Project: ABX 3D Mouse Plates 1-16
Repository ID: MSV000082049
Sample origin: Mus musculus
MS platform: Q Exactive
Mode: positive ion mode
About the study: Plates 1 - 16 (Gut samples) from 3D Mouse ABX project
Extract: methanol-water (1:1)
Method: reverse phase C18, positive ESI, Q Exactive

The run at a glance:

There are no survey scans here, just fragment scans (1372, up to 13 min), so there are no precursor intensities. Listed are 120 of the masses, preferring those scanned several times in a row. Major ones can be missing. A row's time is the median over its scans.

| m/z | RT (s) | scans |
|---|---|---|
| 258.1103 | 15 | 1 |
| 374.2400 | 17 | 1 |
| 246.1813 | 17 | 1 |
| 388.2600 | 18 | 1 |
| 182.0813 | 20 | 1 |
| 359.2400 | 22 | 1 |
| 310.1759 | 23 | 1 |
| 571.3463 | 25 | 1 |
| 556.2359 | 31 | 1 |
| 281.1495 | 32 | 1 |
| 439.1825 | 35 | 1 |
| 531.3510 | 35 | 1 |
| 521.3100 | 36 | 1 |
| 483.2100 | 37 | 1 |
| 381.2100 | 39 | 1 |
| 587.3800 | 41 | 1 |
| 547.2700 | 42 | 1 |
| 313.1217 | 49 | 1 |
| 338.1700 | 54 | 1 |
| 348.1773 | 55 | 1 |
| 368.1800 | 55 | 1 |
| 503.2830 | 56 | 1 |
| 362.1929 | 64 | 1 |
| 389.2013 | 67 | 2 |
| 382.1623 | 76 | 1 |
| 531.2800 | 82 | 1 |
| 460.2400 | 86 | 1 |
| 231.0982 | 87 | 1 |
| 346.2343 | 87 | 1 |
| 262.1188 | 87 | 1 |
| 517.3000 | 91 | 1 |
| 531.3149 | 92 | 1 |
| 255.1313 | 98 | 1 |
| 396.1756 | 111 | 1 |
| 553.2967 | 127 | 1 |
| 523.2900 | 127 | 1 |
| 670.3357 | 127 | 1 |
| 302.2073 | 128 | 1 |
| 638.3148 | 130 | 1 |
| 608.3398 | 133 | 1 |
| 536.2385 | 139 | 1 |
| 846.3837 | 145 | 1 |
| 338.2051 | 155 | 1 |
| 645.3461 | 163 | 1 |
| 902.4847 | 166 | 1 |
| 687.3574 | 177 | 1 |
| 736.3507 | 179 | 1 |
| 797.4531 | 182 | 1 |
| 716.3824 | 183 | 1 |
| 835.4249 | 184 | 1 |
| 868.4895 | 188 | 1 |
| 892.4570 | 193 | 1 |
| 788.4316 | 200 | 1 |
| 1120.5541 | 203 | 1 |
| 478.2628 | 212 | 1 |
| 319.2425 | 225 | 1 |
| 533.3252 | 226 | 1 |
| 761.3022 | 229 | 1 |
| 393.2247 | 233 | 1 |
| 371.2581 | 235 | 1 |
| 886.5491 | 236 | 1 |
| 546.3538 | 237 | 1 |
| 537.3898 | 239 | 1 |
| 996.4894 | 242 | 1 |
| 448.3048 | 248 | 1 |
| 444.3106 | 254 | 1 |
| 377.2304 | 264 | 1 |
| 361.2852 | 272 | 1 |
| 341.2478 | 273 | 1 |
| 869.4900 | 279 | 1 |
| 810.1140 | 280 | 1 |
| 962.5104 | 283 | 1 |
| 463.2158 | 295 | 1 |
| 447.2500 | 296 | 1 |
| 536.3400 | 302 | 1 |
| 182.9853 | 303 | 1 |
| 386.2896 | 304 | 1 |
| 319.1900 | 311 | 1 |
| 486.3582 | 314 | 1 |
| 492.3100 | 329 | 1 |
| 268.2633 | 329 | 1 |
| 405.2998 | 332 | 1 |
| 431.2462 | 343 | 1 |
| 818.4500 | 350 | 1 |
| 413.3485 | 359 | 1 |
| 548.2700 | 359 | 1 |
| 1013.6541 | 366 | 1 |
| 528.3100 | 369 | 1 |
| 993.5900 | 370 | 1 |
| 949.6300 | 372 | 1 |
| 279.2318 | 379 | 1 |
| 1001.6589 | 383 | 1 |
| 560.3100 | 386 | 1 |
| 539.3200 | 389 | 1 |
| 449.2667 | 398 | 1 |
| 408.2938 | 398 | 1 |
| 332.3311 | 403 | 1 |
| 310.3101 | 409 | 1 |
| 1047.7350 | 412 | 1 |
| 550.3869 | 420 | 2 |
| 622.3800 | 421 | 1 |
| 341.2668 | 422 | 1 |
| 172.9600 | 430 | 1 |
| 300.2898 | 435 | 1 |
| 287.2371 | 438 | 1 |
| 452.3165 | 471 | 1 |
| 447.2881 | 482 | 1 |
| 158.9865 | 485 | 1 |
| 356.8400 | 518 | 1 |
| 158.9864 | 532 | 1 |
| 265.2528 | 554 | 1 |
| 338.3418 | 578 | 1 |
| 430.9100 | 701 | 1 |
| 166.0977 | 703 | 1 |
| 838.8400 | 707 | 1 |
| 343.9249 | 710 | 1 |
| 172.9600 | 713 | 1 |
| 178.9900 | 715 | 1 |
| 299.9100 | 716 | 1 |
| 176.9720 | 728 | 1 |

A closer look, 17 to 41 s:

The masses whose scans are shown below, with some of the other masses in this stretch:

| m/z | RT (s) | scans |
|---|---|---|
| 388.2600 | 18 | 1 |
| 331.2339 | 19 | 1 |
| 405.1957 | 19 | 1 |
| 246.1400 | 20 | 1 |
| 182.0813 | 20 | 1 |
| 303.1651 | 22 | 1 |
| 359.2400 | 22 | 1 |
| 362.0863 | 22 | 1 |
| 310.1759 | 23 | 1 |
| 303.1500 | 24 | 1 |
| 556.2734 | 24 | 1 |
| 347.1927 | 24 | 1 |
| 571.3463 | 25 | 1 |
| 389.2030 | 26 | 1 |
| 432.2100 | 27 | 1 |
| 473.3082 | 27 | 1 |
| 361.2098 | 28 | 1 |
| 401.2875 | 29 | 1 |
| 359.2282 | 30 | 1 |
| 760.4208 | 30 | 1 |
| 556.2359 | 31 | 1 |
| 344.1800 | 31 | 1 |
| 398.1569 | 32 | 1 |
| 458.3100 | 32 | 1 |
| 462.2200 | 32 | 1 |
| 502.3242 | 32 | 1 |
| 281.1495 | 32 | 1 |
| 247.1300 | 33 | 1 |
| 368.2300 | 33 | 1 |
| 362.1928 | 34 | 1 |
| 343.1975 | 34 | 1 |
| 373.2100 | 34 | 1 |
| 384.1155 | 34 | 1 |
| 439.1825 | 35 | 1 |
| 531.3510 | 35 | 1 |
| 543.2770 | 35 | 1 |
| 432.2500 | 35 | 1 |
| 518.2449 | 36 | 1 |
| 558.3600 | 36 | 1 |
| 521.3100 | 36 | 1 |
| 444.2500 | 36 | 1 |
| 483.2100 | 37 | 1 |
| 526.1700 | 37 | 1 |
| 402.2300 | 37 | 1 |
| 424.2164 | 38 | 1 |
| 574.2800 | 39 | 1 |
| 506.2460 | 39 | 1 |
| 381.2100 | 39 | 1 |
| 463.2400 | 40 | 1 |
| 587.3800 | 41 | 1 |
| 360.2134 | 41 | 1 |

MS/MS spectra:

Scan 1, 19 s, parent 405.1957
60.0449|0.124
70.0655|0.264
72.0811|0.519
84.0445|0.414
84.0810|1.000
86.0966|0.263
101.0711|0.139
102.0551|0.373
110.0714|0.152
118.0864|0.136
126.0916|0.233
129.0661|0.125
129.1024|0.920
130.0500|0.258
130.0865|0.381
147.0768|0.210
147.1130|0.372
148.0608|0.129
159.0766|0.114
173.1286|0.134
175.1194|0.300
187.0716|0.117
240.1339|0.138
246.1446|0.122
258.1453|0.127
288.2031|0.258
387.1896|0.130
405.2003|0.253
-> C16H29N4O8+; most likely C16H28N4O8 as [M+H]+. No structure assigned. Estimated probability 0.85.
Assigned peaks:
  m/z 60.0449 C2H6NO+
  m/z 70.0655 C4H8N+
  m/z 72.0811 C4H10N+
  m/z 84.0445 C4H6NO+
  m/z 84.0810 C5H10N+
  m/z 86.0966 C5H12N+
  m/z 101.0711 C4H9N2O+
  m/z 102.0551 C4H8NO2+
  m/z 110.0714 C5H8N3+
  m/z 118.0864 C5H12NO2+
  m/z 126.0916 C7H12NO+
  m/z 129.0661 C5H9N2O2+
  m/z 130.0500 C5H8NO3+
  m/z 130.0865 C6H12NO2+
  m/z 147.0768 C5H11N2O3+
  m/z 147.1130 C6H15N2O2+
  m/z 148.0608 C5H10NO4+
  m/z 159.0766 C6H11N2O3+
  m/z 173.1286 C8H17N2O2+
  m/z 175.1194 C6H15N4O2+
  m/z 187.0716 C7H11N2O4+
  m/z 240.1339 C11H18N3O3+
  m/z 246.1446 C10H20N3O4+
  m/z 258.1453 C11H20N3O4+
  m/z 387.1896 C16H27N4O7+ (H2O lost)
  m/z 405.2003 C16H29N4O8+ precursor

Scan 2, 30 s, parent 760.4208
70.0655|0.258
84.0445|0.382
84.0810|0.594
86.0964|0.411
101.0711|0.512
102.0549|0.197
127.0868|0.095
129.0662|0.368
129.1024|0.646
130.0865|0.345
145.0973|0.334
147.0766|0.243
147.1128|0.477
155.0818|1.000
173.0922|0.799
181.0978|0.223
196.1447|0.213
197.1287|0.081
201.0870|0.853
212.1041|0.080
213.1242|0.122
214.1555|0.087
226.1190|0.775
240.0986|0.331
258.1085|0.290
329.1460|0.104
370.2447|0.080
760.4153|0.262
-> C32H58N9O12+; most likely C32H57N9O12 as [M+H]+. No structure assigned. Estimated probability 0.83. Likely class: Carboxylic acids and derivatives.
Assigned peaks:
  m/z 70.0655 C4H8N+
  m/z 84.0445 C4H6NO+
  m/z 84.0810 C5H10N+
  m/z 86.0964 C5H12N+
  m/z 101.0711 C4H9N2O+
  m/z 102.0549 C4H8NO2+
  m/z 127.0868 C6H11N2O+
  m/z 129.0662 C5H9N2O2+
  m/z 130.0865 C6H12NO2+
  m/z 145.0973 C6H13N2O2+
  m/z 147.0766 C5H11N2O3+
  m/z 147.1128 C6H15N2O2+
  m/z 155.0818 C7H11N2O2+
  m/z 173.0922 C7H13N2O3+
  m/z 181.0978 C9H13N2O2+
  m/z 196.1447 C10H18N3O+
  m/z 197.1287 C10H17N2O2+
  m/z 201.0870 C8H13N2O4+
  m/z 212.1041 C9H14N3O3+
  m/z 213.1242 C10H17N2O3+
  m/z 214.1555 C10H20N3O2+
  m/z 226.1190 C10H16N3O3+
  m/z 258.1085 C10H16N3O5+
  m/z 760.4153 C32H58N9O12+ precursor

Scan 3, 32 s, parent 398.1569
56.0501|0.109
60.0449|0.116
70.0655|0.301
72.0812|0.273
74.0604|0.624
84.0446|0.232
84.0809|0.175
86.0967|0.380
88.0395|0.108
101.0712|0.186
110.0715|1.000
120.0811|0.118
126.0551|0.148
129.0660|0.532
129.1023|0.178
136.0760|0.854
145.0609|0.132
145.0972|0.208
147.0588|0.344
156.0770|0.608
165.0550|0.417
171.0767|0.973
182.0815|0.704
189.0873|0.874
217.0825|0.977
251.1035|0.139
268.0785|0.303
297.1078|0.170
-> Tentatively Thr-Asp-Tyr, CC(O)C(N)C(=O)NC(CC(=O)O)C(=O)NC(Cc1ccc(O)cc1)C(=O)O or a related isomer (C17H23N3O8, [M+H]+). Estimated probability 0.56. Likely class: Polypeptides.
Assigned peaks:
  m/z 56.0501 C3H6N+
  m/z 60.0449 C2H6NO+
  m/z 70.0655 C4H8N+
  m/z 72.0812 C4H10N+
  m/z 74.0604 C3H8NO+
  m/z 84.0446 C4H6NO+
  m/z 84.0809 C5H10N+
  m/z 86.0967 C5H12N+
  m/z 88.0395 C3H6NO2+
  m/z 101.0712 C4H9N2O+
  m/z 110.0715 C5H8N3+
  m/z 120.0811 C8H10N+
  m/z 126.0551 C6H8NO2+
  m/z 129.0660 C5H9N2O2+
  m/z 136.0760 C8H10NO+
  m/z 145.0609 C5H9N2O3+
  m/z 145.0972 C6H13N2O2+
  m/z 156.0770 C6H10N3O2+
  m/z 165.0550 C9H9O3+
  m/z 171.0767 C7H11N2O3+
  m/z 182.0815 C9H12NO3+
  m/z 189.0873 C7H13N2O4+
  m/z 217.0825 C8H13N2O5+
  m/z 251.1035 C12H15N2O4+
  m/z 268.0785 C7H14N3O8+
  m/z 297.1078 C13H17N2O6+

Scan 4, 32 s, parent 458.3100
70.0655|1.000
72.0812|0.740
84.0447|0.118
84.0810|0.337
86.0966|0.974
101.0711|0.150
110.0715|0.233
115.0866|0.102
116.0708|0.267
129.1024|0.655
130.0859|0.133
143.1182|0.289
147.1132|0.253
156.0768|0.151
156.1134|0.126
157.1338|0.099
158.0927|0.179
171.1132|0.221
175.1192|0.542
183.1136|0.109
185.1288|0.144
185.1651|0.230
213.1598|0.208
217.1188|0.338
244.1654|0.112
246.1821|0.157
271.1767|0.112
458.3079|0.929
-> C20H40N7O5+; most likely C20H39N7O5 as [M+H]+. No structure assigned. A better scan would help confirm this. Estimated probability 0.74.
Assigned peaks:
  m/z 70.0655 C4H8N+
  m/z 72.0812 C4H10N+
  m/z 84.0447 C4H6NO+
  m/z 84.0810 C5H10N+
  m/z 86.0966 C5H12N+
  m/z 101.0711 C4H9N2O+
  m/z 110.0715 C5H8N3+
  m/z 115.0866 C5H11N2O+
  m/z 116.0708 C5H10NO2+
  m/z 130.0859 C6H12NO2+
  m/z 143.1182 C7H15N2O+
  m/z 147.1132 C6H15N2O2+
  m/z 156.0768 C6H10N3O2+
  m/z 156.1134 C7H14N3O+
  m/z 157.1338 C8H17N2O+
  m/z 158.0927 C6H12N3O2+
  m/z 171.1132 C8H15N2O2+
  m/z 175.1192 C6H15N4O2+
  m/z 183.1136 C9H15N2O2+
  m/z 185.1288 C9H17N2O2+
  m/z 185.1651 C10H21N2O+
  m/z 213.1598 C11H21N2O2+
  m/z 217.1188 C9H17N2O4+
  m/z 244.1654 C11H22N3O3+
  m/z 246.1821 C11H24N3O3+
  m/z 271.1767 C12H23N4O3+
  m/z 458.3079 C20H40N7O5+ precursor

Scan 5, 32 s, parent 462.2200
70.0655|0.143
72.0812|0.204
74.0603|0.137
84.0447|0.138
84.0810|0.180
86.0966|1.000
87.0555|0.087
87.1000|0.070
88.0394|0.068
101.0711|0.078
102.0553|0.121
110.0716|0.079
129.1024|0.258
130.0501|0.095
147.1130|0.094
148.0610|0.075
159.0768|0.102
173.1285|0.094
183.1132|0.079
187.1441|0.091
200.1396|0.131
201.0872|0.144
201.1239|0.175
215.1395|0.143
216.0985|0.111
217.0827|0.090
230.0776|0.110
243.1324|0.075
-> Best ion formula, uncertain: C18H32N5O9+. Estimated probability 0.72.
Assigned peaks:
  m/z 70.0655 C4H8N+
  m/z 72.0812 C4H10N+
  m/z 74.0603 C3H8NO+
  m/z 84.0447 C4H6NO+
  m/z 84.0810 C5H10N+
  m/z 86.0966 C5H12N+
  m/z 87.0555 C3H7N2O+
  m/z 88.0394 C3H6NO2+
  m/z 101.0711 C4H9N2O+
  m/z 102.0553 C4H8NO2+
  m/z 110.0716 C5H8N3+
  m/z 130.0501 C5H8NO3+
  m/z 147.1130 C6H15N2O2+
  m/z 148.0610 C5H10NO4+
  m/z 159.0768 C6H11N2O3+
  m/z 173.1285 C8H17N2O2+
  m/z 183.1132 C9H15N2O2+
  m/z 187.1441 C9H19N2O2+
  m/z 200.1396 C9H18N3O2+
  m/z 201.0872 C8H13N2O4+
  m/z 201.1239 C9H17N2O3+
  m/z 215.1395 C10H19N2O3+
  m/z 216.0985 C8H14N3O4+
  m/z 217.0827 C8H13N2O5+
  m/z 230.0776 C8H12N3O5+

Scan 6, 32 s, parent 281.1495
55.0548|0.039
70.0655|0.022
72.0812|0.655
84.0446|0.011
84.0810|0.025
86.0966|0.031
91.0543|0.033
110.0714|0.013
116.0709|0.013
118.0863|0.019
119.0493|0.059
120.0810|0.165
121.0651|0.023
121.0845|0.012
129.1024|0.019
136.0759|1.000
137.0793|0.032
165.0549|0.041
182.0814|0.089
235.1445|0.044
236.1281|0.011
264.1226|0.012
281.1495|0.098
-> Tentatively Val-Tyr, CC(C)C(N)C(=O)NC(Cc1ccc(O)cc1)C(=O)O or a related isomer (C14H20N2O4, [M+H]+). Estimated probability 0.69. Likely class: Carboxylic acids and derivatives.
Assigned peaks:
  m/z 72.0812 C4H10N+
  m/z 119.0493 C8H7O+
  m/z 120.0810 C8H10N+
  m/z 136.0759 C8H10NO+
  m/z 165.0549 C9H9O3+
  m/z 182.0814 C9H12NO3+ (C5H9NO lost)
  m/z 235.1445 C13H19N2O2+ (CH2O2 lost)
  m/z 281.1495 C14H21N2O4+ precursor
Candidates for C14H20N2O4 [M+H]+, with the chance of each:
  0.22 Val-Tyr, CC(C)C(N)C(=O)NC(Cc1ccc(O)cc1)C(=O)O
  0.05 Tyrosyl-Valine, CC(C)C(NC(=O)C(N)Cc1ccc(O)cc1)C(=O)O
  0.73 not listed

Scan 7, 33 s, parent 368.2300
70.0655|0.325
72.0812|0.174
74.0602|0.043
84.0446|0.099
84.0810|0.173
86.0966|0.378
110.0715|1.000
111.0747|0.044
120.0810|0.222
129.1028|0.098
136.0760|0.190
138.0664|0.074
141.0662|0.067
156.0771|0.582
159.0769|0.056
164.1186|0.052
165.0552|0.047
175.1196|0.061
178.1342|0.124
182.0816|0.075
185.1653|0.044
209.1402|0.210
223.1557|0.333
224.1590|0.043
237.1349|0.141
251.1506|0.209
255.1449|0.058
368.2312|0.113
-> Tentatively CC(C)CC(N)C(=O)NC(Cc1cnc[nH]1)C(=O)NC(C(=O)O)C(C)C or a related isomer (C17H29N5O4, [M+H]+). Estimated probability 0.51.
Assigned peaks:
  m/z 70.0655 C4H8N+
  m/z 72.0812 C4H10N+
  m/z 74.0602 C3H8NO+
  m/z 84.0446 C4H6NO+
  m/z 84.0810 C5H10N+
  m/z 86.0966 C5H12N+
  m/z 110.0715 C5H8N3+
  m/z 120.0810 C8H10N+
  m/z 136.0760 C8H10NO+
  m/z 138.0664 C6H8N3O+
  m/z 141.0662 C6H9N2O2+
  m/z 156.0771 C6H10N3O2+
  m/z 159.0769 C6H11N2O3+
  m/z 164.1186 C9H14N3+
  m/z 165.0552 C9H9O3+
  m/z 175.1196 C6H15N4O2+
  m/z 178.1342 C10H16N3+
  m/z 182.0816 C9H12NO3+
  m/z 185.1653 C10H21N2O+
  m/z 209.1402 C10H17N4O+
  m/z 223.1557 C11H19N4O+
  m/z 237.1349 C11H17N4O2+
  m/z 251.1506 C12H19N4O2+
  m/z 255.1449 C11H19N4O3+
  m/z 368.2312 C17H30N5O4+ precursor

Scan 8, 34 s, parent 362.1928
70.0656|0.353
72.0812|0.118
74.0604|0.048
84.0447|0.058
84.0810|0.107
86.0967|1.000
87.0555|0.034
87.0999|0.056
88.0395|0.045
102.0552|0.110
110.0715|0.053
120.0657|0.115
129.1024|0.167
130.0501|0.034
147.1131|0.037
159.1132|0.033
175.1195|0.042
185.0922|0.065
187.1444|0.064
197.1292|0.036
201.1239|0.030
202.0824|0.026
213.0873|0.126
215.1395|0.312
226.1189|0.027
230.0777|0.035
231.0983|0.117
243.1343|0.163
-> C15H28N3O7+; most likely C15H27N3O7 as [M+H]+. No structure assigned. Estimated probability 0.88.
Assigned peaks:
  m/z 70.0656 C4H8N+
  m/z 72.0812 C4H10N+
  m/z 74.0604 C3H8NO+
  m/z 84.0447 C4H6NO+
  m/z 84.0810 C5H10N+
  m/z 86.0967 C5H12N+
  m/z 88.0395 C3H6NO2+
  m/z 102.0552 C4H8NO2+
  m/z 110.0715 C5H8N3+
  m/z 120.0657 C4H10NO3+
  m/z 185.0922 C8H13N2O3+
  m/z 187.1444 C9H19N2O2+
  m/z 213.0873 C9H13N2O4+
  m/z 215.1395 C10H19N2O3+
  m/z 231.0983 C9H15N2O5+
  m/z 243.1343 C11H19N2O4+

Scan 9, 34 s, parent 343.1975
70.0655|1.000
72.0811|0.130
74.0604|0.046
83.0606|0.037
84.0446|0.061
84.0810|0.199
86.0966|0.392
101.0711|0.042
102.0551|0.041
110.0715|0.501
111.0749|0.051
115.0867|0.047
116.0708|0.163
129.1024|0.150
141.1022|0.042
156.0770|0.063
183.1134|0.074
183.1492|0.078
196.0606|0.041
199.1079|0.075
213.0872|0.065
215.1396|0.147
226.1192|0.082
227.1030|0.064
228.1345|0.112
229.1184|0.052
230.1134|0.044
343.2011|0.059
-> Tentatively Leu-Asn-Pro, CC(C)CC(N)C(=O)NC(CC(N)=O)C(=O)N1CCCC1C(=O)O or a related isomer (C15H26N4O5, [M+H]+). Estimated probability 0.52.
Assigned peaks:
  m/z 70.0655 C4H8N+
  m/z 72.0811 C4H10N+
  m/z 74.0604 C3H8NO+
  m/z 84.0446 C4H6NO+
  m/z 84.0810 C5H10N+
  m/z 86.0966 C5H12N+
  m/z 101.0711 C4H9N2O+
  m/z 102.0551 C4H8NO2+
  m/z 110.0715 C5H8N3+
  m/z 115.0867 C5H11N2O+
  m/z 116.0708 C5H10NO2+
  m/z 141.1022 C7H13N2O+
  m/z 156.0770 C6H10N3O2+
  m/z 183.1134 C9H15N2O2+
  m/z 183.1492 C10H19N2O+
  m/z 196.0606 C9H10NO4+
  m/z 199.1079 C9H15N2O3+
  m/z 213.0872 C9H13N2O4+
  m/z 215.1396 C10H19N2O3+
  m/z 226.1192 C10H16N3O3+
  m/z 227.1030 C10H15N2O4+
  m/z 228.1345 C10H18N3O3+
  m/z 229.1184 C10H17N2O4+
  m/z 230.1134 C9H16N3O4+
  m/z 343.2011 C15H27N4O5+ precursor
Candidates for C15H26N4O5 [M+H]+, with the chance of each:
  0.38 Leu-Asn-Pro, CC(C)CC(N)C(=O)NC(CC(N)=O)C(=O)N1CCCC1C(=O)O
  0.07 Ile-Asn-Pro, CCC(C)C(N)C(=O)NC(CC(N)=O)C(=O)N1CCCC1C(=O)O
  0.55 not listed

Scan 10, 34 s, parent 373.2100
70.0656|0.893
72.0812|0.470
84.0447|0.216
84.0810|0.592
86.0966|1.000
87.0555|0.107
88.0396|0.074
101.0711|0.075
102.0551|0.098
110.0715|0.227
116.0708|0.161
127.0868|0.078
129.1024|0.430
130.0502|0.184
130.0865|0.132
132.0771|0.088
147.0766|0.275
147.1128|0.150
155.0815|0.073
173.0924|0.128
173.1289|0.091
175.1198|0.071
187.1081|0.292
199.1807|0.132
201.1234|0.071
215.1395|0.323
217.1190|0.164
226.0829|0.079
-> Fragments with one fitting formula: 173.1289 C8H17N2O2+, 173.0924 C7H13N2O3+, 147.1128 C6H15N2O2+, 147.0766 C5H11N2O3+, 130.0865 C6H12NO2+, 130.0502 C5H8NO3+, 127.0868 C6H11N2O+, 116.0708 C5H10NO2+, 110.0715 C5H8N3+, 102.0551 C4H8NO2+, 101.0711 C4H9N2O+, 88.0396 C3H6NO2+, 87.0555 C3H7N2O+, 86.0966 C5H12N+, 84.0810 C5H10N+, 84.0447 C4H6NO+, 72.0812 C4H10N+, 70.0656 C4H8N+. Formula: undetermined. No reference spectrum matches.

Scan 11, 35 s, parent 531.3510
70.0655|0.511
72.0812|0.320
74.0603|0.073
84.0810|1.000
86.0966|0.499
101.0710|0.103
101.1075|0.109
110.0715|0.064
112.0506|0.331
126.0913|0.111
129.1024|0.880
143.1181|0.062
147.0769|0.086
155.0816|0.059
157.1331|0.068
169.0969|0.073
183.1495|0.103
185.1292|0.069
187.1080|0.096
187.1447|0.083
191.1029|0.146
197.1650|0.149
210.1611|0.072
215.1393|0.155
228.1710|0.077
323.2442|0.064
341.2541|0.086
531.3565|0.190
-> C24H47N6O7+; most likely C24H46N6O7 as [M+H]+. No structure assigned. Estimated probability 0.80. Likely class: Carboxylic acids and derivatives.
Assigned peaks:
  m/z 70.0655 C4H8N+
  m/z 72.0812 C4H10N+
  m/z 74.0603 C3H8NO+
  m/z 84.0810 C5H10N+
  m/z 86.0966 C5H12N+
  m/z 101.0710 C4H9N2O+
  m/z 101.1075 C5H13N2+
  m/z 110.0715 C5H8N3+
  m/z 112.0506 C4H6N3O+
  m/z 126.0913 C7H12NO+
  m/z 143.1181 C7H15N2O+
  m/z 147.0769 C5H11N2O3+
  m/z 155.0816 C7H11N2O2+
  m/z 157.1331 C8H17N2O+
  m/z 169.0969 C8H13N2O2+
  m/z 183.1495 C10H19N2O+
  m/z 185.1292 C9H17N2O2+
  m/z 187.1080 C8H15N2O3+
  m/z 187.1447 C9H19N2O2+
  m/z 191.1029 C7H15N2O4+
  m/z 197.1650 C11H21N2O+
  m/z 210.1611 C11H20N3O+
  m/z 215.1393 C10H19N2O3+
  m/z 228.1710 C11H22N3O2+
  m/z 341.2541 C17H33N4O3+
  m/z 531.3565 C24H47N6O7+ precursor

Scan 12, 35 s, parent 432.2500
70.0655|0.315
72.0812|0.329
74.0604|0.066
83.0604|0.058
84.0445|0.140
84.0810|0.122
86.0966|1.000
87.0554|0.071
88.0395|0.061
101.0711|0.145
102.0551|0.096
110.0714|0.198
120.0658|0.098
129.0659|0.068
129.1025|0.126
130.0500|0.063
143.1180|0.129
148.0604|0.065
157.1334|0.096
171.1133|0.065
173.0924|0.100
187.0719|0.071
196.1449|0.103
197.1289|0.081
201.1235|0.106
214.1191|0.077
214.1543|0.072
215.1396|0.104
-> Tentative formulas, best first: C23H34N3O5+, score 0.53. Top candidate: [M+H]+ of C23H33N3O5. Under C23H34N3O5+: assigned ions: 215.1396 C10H19N2O3+, 214.1191 C9H16N3O3+, 201.1235 C9H17N2O3+, 197.1289 C10H17N2O2+, 196.1449 C10H18N3O+, 187.0719 C7H11N2O4+, 173.0924 C7H13N2O3+, 171.1133 C8H15N2O2+, 157.1334 C8H17N2O+, 148.0604 C5H10NO4+, 143.1180 C7H15N2O+, 130.0500 C5H8NO3+, 129.0659 C5H9N2O2+, 120.0658 C4H10NO3+, 110.0714 C5H8N3+, 102.0551 C4H8NO2+, 101.0711 C4H9N2O+, 88.0395 C3H6NO2+, 87.0554 C3H7N2O+, 86.0966 C5H12N+, 84.0810 C5H10N+, 84.0445 C4H6NO+, 83.0604 C4H7N2+, 74.0604 C3H8NO+, 72.0812 C4H10N+, 70.0655 C4H8N+. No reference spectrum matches.

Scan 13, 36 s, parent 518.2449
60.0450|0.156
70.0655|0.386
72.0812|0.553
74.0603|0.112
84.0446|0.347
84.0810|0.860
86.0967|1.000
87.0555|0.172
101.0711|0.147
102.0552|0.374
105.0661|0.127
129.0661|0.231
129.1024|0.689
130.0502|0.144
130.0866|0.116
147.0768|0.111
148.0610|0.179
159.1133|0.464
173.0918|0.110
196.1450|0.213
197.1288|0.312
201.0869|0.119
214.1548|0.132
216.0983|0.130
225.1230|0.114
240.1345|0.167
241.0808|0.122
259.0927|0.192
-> Best ion formula, uncertain: C21H36N5O10+. Estimated probability 0.53.
Assigned peaks:
  m/z 60.0450 C2H6NO+
  m/z 70.0655 C4H8N+
  m/z 72.0812 C4H10N+
  m/z 74.0603 C3H8NO+
  m/z 84.0446 C4H6NO+
  m/z 84.0810 C5H10N+
  m/z 86.0967 C5H12N+
  m/z 87.0555 C3H7N2O+
  m/z 101.0711 C4H9N2O+
  m/z 102.0552 C4H8NO2+
  m/z 105.0661 C3H9N2O2+
  m/z 129.0661 C5H9N2O2+
  m/z 130.0502 C5H8NO3+
  m/z 130.0866 C6H12NO2+
  m/z 147.0768 C5H11N2O3+
  m/z 148.0610 C5H10NO4+
  m/z 159.1133 C7H15N2O2+
  m/z 173.0918 C7H13N2O3+
  m/z 196.1450 C10H18N3O+
  m/z 197.1288 C10H17N2O2+
  m/z 201.0869 C8H13N2O4+
  m/z 214.1548 C10H20N3O2+
  m/z 216.0983 C8H14N3O4+
  m/z 225.1230 C11H17N2O3+
  m/z 240.1345 C11H18N3O3+
  m/z 259.0927 C10H15N2O6+

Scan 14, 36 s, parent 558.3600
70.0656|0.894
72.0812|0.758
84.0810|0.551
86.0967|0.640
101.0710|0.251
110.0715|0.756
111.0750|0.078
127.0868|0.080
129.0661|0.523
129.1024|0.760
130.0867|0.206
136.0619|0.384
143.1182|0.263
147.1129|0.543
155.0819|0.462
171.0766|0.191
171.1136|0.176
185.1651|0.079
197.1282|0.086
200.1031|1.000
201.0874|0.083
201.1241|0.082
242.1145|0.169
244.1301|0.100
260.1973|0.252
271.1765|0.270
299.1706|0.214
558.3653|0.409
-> Tentatively CC(C)CC(NC(=O)C(N)CCC(N)=O)C(=O)NC(C)C(=O)NC(C(=O)NC(CCCCN)C(=O)O)C(C)C or a related isomer (C25H47N7O7, [M+H]+). Estimated probability 0.51. Likely class: Carboxylic acids and derivatives.
Assigned peaks:
  m/z 70.0656 C4H8N+
  m/z 72.0812 C4H10N+
  m/z 84.0810 C5H10N+
  m/z 86.0967 C5H12N+
  m/z 101.0710 C4H9N2O+
  m/z 110.0715 C5H8N3+
  m/z 127.0868 C6H11N2O+
  m/z 129.0661 C5H9N2O2+
  m/z 130.0867 C6H12NO2+
  m/z 136.0619 C5H6N5+
  m/z 143.1182 C7H15N2O+
  m/z 147.1129 C6H15N2O2+
  m/z 155.0819 C7H11N2O2+
  m/z 171.0766 C7H11N2O3+
  m/z 171.1136 C8H15N2O2+
  m/z 185.1651 C10H21N2O+
  m/z 197.1282 C10H17N2O2+
  m/z 200.1031 C8H14N3O3+
  m/z 201.0874 C8H13N2O4+
  m/z 201.1241 C9H17N2O3+
  m/z 260.1973 C12H26N3O3+
  m/z 271.1765 C12H23N4O3+
  m/z 558.3653 C25H48N7O7+ precursor

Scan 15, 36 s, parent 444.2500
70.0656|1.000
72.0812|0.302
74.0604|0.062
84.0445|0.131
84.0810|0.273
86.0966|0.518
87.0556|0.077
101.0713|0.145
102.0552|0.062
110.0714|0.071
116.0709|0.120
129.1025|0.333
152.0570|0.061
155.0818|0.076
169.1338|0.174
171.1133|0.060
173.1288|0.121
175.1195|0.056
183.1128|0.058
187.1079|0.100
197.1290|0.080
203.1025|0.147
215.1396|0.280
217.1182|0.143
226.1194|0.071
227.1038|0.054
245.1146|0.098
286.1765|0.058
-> Tentative formulas, best first: C24H34N3O5+, score 0.70. Top candidate: [M+H]+ of C24H33N3O5. Under C24H34N3O5+: peaks explained: 286.1765 C13H24N3O4+, 245.1146 C10H17N2O5+, 227.1038 C10H15N2O4+, 226.1194 C10H16N3O3+, 217.1182 C9H17N2O4+, 215.1396 C10H19N2O3+, 203.1025 C8H15N2O4+, 197.1290 C10H17N2O2+, 187.1079 C8H15N2O3+, 183.1128 C9H15N2O2+, 173.1288 C8H17N2O2+, 171.1133 C8H15N2O2+, 169.1338 C9H17N2O+, 155.0818 C7H11N2O2+, 116.0709 C5H10NO2+, 110.0714 C5H8N3+, 102.0552 C4H8NO2+, 101.0713 C4H9N2O+, 87.0556 C3H7N2O+, 86.0966 C5H12N+, 84.0810 C5H10N+, 84.0445 C4H6NO+, 74.0604 C3H8NO+, 72.0812 C4H10N+, 70.0656 C4H8N+. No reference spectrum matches.

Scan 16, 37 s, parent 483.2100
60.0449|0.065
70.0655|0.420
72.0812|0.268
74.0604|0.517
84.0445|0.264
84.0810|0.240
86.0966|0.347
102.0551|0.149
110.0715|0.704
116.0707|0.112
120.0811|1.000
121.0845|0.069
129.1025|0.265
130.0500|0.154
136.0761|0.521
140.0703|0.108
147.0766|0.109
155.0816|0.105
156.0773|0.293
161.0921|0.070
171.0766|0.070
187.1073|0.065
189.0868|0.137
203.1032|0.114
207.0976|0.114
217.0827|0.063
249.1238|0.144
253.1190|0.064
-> C21H31N4O9+; most likely C21H30N4O9 as [M+H]+. No structure assigned. Estimated probability 0.88.
Assigned peaks:
  m/z 60.0449 C2H6NO+
  m/z 70.0655 C4H8N+
  m/z 72.0812 C4H10N+
  m/z 74.0604 C3H8NO+
  m/z 84.0445 C4H6NO+
  m/z 84.0810 C5H10N+
  m/z 86.0966 C5H12N+
  m/z 102.0551 C4H8NO2+
  m/z 110.0715 C5H8N3+
  m/z 116.0707 C5H10NO2+
  m/z 120.0811 C8H10N+
  m/z 130.0500 C5H8NO3+
  m/z 136.0761 C8H10NO+
  m/z 140.0703 C7H10NO2+
  m/z 147.0766 C5H11N2O3+
  m/z 155.0816 C7H11N2O2+
  m/z 156.0773 C6H10N3O2+
  m/z 161.0921 C6H13N2O3+
  m/z 171.0766 C7H11N2O3+
  m/z 187.1073 C8H15N2O3+
  m/z 189.0868 C7H13N2O4+
  m/z 203.1032 C8H15N2O4+
  m/z 207.0976 C7H15N2O5+
  m/z 217.0827 C8H13N2O5+
  m/z 249.1238 C13H17N2O3+
  m/z 253.1190 C12H17N2O4+
Candidates for C21H30N4O9 [M+H]+, with the chance of each:
  0.09 CC(O)C(NC(=O)C(CCC(=O)O)NC(=O)C(N)Cc1ccccc1)C(=O)NC(CO)C(=O)O (in silico)
  0.05 CC(O)C(NC(=O)C(N)Cc1ccccc1)C(=O)NC(CCC(=O)O)C(=O)NC(CO)C(=O)O (in silico)
  0.86 not listed

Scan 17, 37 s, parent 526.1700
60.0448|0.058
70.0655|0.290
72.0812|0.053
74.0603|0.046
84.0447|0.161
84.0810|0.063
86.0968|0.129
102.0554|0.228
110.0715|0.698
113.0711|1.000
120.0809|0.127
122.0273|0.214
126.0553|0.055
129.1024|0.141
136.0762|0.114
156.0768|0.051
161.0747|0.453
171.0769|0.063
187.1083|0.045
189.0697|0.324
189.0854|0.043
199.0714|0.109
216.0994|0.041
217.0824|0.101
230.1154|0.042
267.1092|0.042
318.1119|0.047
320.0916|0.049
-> Best ion formula, uncertain: C23H29KN5O7+. This ion alone may not settle the call. Estimated probability 0.67.
Assigned peaks:
  m/z 60.0448 C2H6NO+
  m/z 70.0655 C4H8N+
  m/z 72.0812 C4H10N+
  m/z 74.0603 C3H8NO+
  m/z 84.0447 C4H6NO+
  m/z 84.0810 C5H10N+
  m/z 86.0968 C5H12N+
  m/z 102.0554 C4H8NO2+
  m/z 110.0715 C5H8N3+
  m/z 113.0711 C5H9N2O+
  m/z 120.0809 C8H10N+
  m/z 126.0553 C6H8NO2+
  m/z 136.0762 C8H10NO+
  m/z 156.0768 C6H10N3O2+
  m/z 171.0769 C7H11N2O3+
  m/z 187.1083 C8H15N2O3+
  m/z 189.0697 C15H9+
  m/z 199.0714 C8H11N2O4+
  m/z 216.0994 C8H19KNO3+
  m/z 217.0824 C8H13N2O5+
  m/z 230.1154 C9H21KNO3+
  m/z 267.1092 C11H15N4O4+

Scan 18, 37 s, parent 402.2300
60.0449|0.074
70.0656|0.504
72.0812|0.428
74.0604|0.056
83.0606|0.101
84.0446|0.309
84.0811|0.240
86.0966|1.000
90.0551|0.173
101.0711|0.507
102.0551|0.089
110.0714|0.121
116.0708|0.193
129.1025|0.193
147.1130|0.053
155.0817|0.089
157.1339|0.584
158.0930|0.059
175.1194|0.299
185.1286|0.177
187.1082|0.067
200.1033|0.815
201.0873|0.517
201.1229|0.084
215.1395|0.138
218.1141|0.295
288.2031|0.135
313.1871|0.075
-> Fragments with one fitting formula: 157.1339 C8H17N2O+, 155.0817 C7H11N2O2+, 147.1130 C6H15N2O2+, 116.0708 C5H10NO2+, 110.0714 C5H8N3+, 102.0551 C4H8NO2+, 101.0711 C4H9N2O+, 90.0551 C3H8NO2+, 86.0966 C5H12N+, 84.0811 C5H10N+, 84.0446 C4H6NO+, 83.0606 C4H7N2+, 74.0604 C3H8NO+, 72.0812 C4H10N+, 70.0656 C4H8N+, 60.0449 C2H6NO+. Formula: undetermined. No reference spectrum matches.

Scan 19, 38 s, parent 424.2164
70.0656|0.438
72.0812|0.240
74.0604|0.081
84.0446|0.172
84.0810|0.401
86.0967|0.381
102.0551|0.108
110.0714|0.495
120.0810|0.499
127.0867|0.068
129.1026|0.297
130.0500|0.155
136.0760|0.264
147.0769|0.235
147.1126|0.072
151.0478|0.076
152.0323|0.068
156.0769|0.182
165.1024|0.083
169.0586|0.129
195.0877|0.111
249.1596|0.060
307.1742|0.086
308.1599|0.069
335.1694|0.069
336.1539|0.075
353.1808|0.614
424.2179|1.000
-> C17H31N5NaO6+; most likely C17H31N5O6 as [M+Na]+. No structure assigned. Estimated probability 0.91. Likely class: Polypeptides. A better scan would help confirm this.
Assigned peaks:
  m/z 70.0656 C4H8N+
  m/z 72.0812 C4H10N+
  m/z 74.0604 C3H8NO+
  m/z 84.0446 C4H6NO+
  m/z 84.0810 C5H10N+
  m/z 86.0967 C5H12N+
  m/z 102.0551 C4H8NO2+
  m/z 110.0714 C5H8N3+
  m/z 120.0810 C8H10N+
  m/z 127.0867 C6H11N2O+
  m/z 130.0500 C5H8NO3+
  m/z 136.0760 C8H10NO+
  m/z 147.0769 C5H11N2O3+
  m/z 147.1126 C6H15N2O2+
  m/z 151.0478 C5H8N2NaO2+
  m/z 152.0323 C5H7NNaO3+
  m/z 156.0769 C6H10N3O2+
  m/z 165.1024 C9H13N2O+
  m/z 169.0586 C5H10N2NaO3+
  m/z 195.0877 C8H11N4O2+
  m/z 249.1596 C14H21N2O2+
  m/z 307.1742 C13H24N4NaO3+
  m/z 335.1694 C14H24N4NaO4+ (C3H7NO2 lost)
  m/z 336.1539 C14H23N3NaO5+ (C3H8N2O lost)
  m/z 353.1808 C14H26N4NaO5+ (C3H5NO lost)
  m/z 424.2179 C17H31N5NaO6+ precursor
Candidates for C17H31N5O6 [M+Na]+, with the chance of each:
  0.12 CCC(C)C(NC(=O)C(C)NC(=O)C(N)CCC(N)=O)C(=O)NC(C)C(=O)O (in silico)
  0.04 CC(C)CC(NC(=O)C(C)NC(=O)C(N)CCC(N)=O)C(=O)NC(C)C(=O)O (in silico)
  0.84 not listed

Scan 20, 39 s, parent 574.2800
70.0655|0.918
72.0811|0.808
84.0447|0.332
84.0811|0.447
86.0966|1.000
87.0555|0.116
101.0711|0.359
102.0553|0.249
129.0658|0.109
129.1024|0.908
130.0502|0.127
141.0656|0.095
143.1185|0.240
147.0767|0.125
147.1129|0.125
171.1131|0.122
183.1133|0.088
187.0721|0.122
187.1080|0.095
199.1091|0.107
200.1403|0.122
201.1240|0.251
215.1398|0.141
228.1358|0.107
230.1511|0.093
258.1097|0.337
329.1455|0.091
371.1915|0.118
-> Fragments with one fitting formula: 171.1131 C8H15N2O2+, 147.1129 C6H15N2O2+, 147.0767 C5H11N2O3+, 143.1185 C7H15N2O+, 141.0656 C6H9N2O2+, 130.0502 C5H8NO3+, 129.0658 C5H9N2O2+, 102.0553 C4H8NO2+, 101.0711 C4H9N2O+, 87.0555 C3H7N2O+, 86.0966 C5H12N+, 84.0811 C5H10N+, 84.0447 C4H6NO+, 72.0811 C4H10N+, 70.0655 C4H8N+. Formula: undetermined. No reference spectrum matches.

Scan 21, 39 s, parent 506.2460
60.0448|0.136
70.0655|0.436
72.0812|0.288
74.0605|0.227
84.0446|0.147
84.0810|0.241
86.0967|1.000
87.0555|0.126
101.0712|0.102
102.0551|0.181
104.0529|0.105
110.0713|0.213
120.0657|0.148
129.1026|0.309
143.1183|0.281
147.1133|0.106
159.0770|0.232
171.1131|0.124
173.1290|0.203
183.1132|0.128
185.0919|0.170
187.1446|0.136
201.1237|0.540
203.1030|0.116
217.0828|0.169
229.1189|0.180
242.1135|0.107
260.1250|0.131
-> Best ion formula, uncertain: C20H36N5O10+. Estimated probability 0.65.
Assigned peaks:
  m/z 60.0448 C2H6NO+
  m/z 70.0655 C4H8N+
  m/z 72.0812 C4H10N+
  m/z 74.0605 C3H8NO+
  m/z 84.0446 C4H6NO+
  m/z 84.0810 C5H10N+
  m/z 86.0967 C5H12N+
  m/z 87.0555 C3H7N2O+
  m/z 101.0712 C4H9N2O+
  m/z 102.0551 C4H8NO2+
  m/z 110.0713 C5H8N3+
  m/z 120.0657 C4H10NO3+
  m/z 143.1183 C7H15N2O+
  m/z 147.1133 C6H15N2O2+
  m/z 159.0770 C6H11N2O3+
  m/z 171.1131 C8H15N2O2+
  m/z 173.1290 C8H17N2O2+
  m/z 183.1132 C9H15N2O2+
  m/z 185.0919 C8H13N2O3+
  m/z 187.1446 C9H19N2O2+
  m/z 201.1237 C9H17N2O3+
  m/z 203.1030 C8H15N2O4+
  m/z 217.0828 C8H13N2O5+
  m/z 229.1189 C10H17N2O4+
  m/z 242.1135 C10H16N3O4+
  m/z 260.1250 C10H18N3O5+

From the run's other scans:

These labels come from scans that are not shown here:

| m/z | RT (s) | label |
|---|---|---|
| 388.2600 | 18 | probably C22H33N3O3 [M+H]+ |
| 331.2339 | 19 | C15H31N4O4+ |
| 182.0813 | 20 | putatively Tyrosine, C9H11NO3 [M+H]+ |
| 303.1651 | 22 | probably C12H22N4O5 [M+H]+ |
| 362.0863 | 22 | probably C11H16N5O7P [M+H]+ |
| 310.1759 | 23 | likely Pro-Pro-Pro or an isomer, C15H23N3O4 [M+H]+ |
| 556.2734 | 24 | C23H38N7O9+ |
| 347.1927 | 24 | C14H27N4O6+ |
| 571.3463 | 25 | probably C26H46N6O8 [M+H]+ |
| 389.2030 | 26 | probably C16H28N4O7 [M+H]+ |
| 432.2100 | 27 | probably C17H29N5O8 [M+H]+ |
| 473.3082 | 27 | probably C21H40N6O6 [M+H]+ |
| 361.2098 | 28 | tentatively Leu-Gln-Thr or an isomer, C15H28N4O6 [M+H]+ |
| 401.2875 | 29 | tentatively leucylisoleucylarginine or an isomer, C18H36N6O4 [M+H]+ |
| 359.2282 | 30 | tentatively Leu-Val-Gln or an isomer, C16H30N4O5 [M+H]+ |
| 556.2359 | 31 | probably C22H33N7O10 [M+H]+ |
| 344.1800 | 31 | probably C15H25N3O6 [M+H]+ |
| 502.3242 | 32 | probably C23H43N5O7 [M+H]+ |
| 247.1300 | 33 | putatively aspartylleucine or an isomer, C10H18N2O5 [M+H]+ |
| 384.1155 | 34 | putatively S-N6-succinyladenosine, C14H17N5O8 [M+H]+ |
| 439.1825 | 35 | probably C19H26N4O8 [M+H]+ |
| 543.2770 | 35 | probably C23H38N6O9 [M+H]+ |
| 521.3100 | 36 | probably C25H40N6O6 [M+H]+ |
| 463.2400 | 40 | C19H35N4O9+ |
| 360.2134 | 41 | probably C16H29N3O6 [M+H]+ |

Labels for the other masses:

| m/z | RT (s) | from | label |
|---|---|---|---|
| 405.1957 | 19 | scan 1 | probably C16H28N4O8 [M+H]+ |
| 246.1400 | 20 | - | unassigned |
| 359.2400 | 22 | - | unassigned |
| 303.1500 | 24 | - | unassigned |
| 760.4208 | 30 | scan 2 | probably C32H57N9O12 [M+H]+ |
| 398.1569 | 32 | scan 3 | tentatively Thr-Asp-Tyr or an isomer, C17H23N3O8 [M+H]+ |
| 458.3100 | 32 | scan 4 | probably C20H39N7O5 [M+H]+ |
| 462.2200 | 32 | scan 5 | tentatively C18H32N5O9+ |
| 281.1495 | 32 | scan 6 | tentatively Val-Tyr or an isomer, C14H20N2O4 [M+H]+ |
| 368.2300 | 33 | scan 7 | tentatively CC(C)CC(N)C(=O)NC(Cc1cnc[nH]1)C(=O)NC(C(=O)O)C(C)C or an isomer, C17H29N5O4 [M+H]+ |
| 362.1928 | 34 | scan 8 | probably C15H27N3O7 [M+H]+ |
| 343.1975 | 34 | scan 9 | tentatively Leu-Asn-Pro or an isomer, C15H26N4O5 [M+H]+ |
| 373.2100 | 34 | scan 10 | unassigned |
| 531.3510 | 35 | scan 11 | probably C24H46N6O7 [M+H]+ |
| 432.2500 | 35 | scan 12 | unassigned |
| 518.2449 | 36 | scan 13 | tentatively C21H36N5O10+ |
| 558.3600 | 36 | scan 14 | tentatively CC(C)CC(NC(=O)C(N)CCC(N)=O)C(=O)NC(C)C(=O)NC(C(=O)NC(CCCCN)C(=O)O)C(C)C or an isomer, C25H47N7O7 [M+H]+ |
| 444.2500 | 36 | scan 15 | unassigned |
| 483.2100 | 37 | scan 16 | probably C21H30N4O9 [M+H]+ |
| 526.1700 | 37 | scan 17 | tentatively C23H29KN5O7+ |
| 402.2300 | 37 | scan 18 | unassigned |
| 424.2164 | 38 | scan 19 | probably C17H31N5O6 [M+Na]+ |
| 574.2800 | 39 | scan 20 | unassigned |
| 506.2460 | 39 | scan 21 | tentatively C20H36N5O10+ |
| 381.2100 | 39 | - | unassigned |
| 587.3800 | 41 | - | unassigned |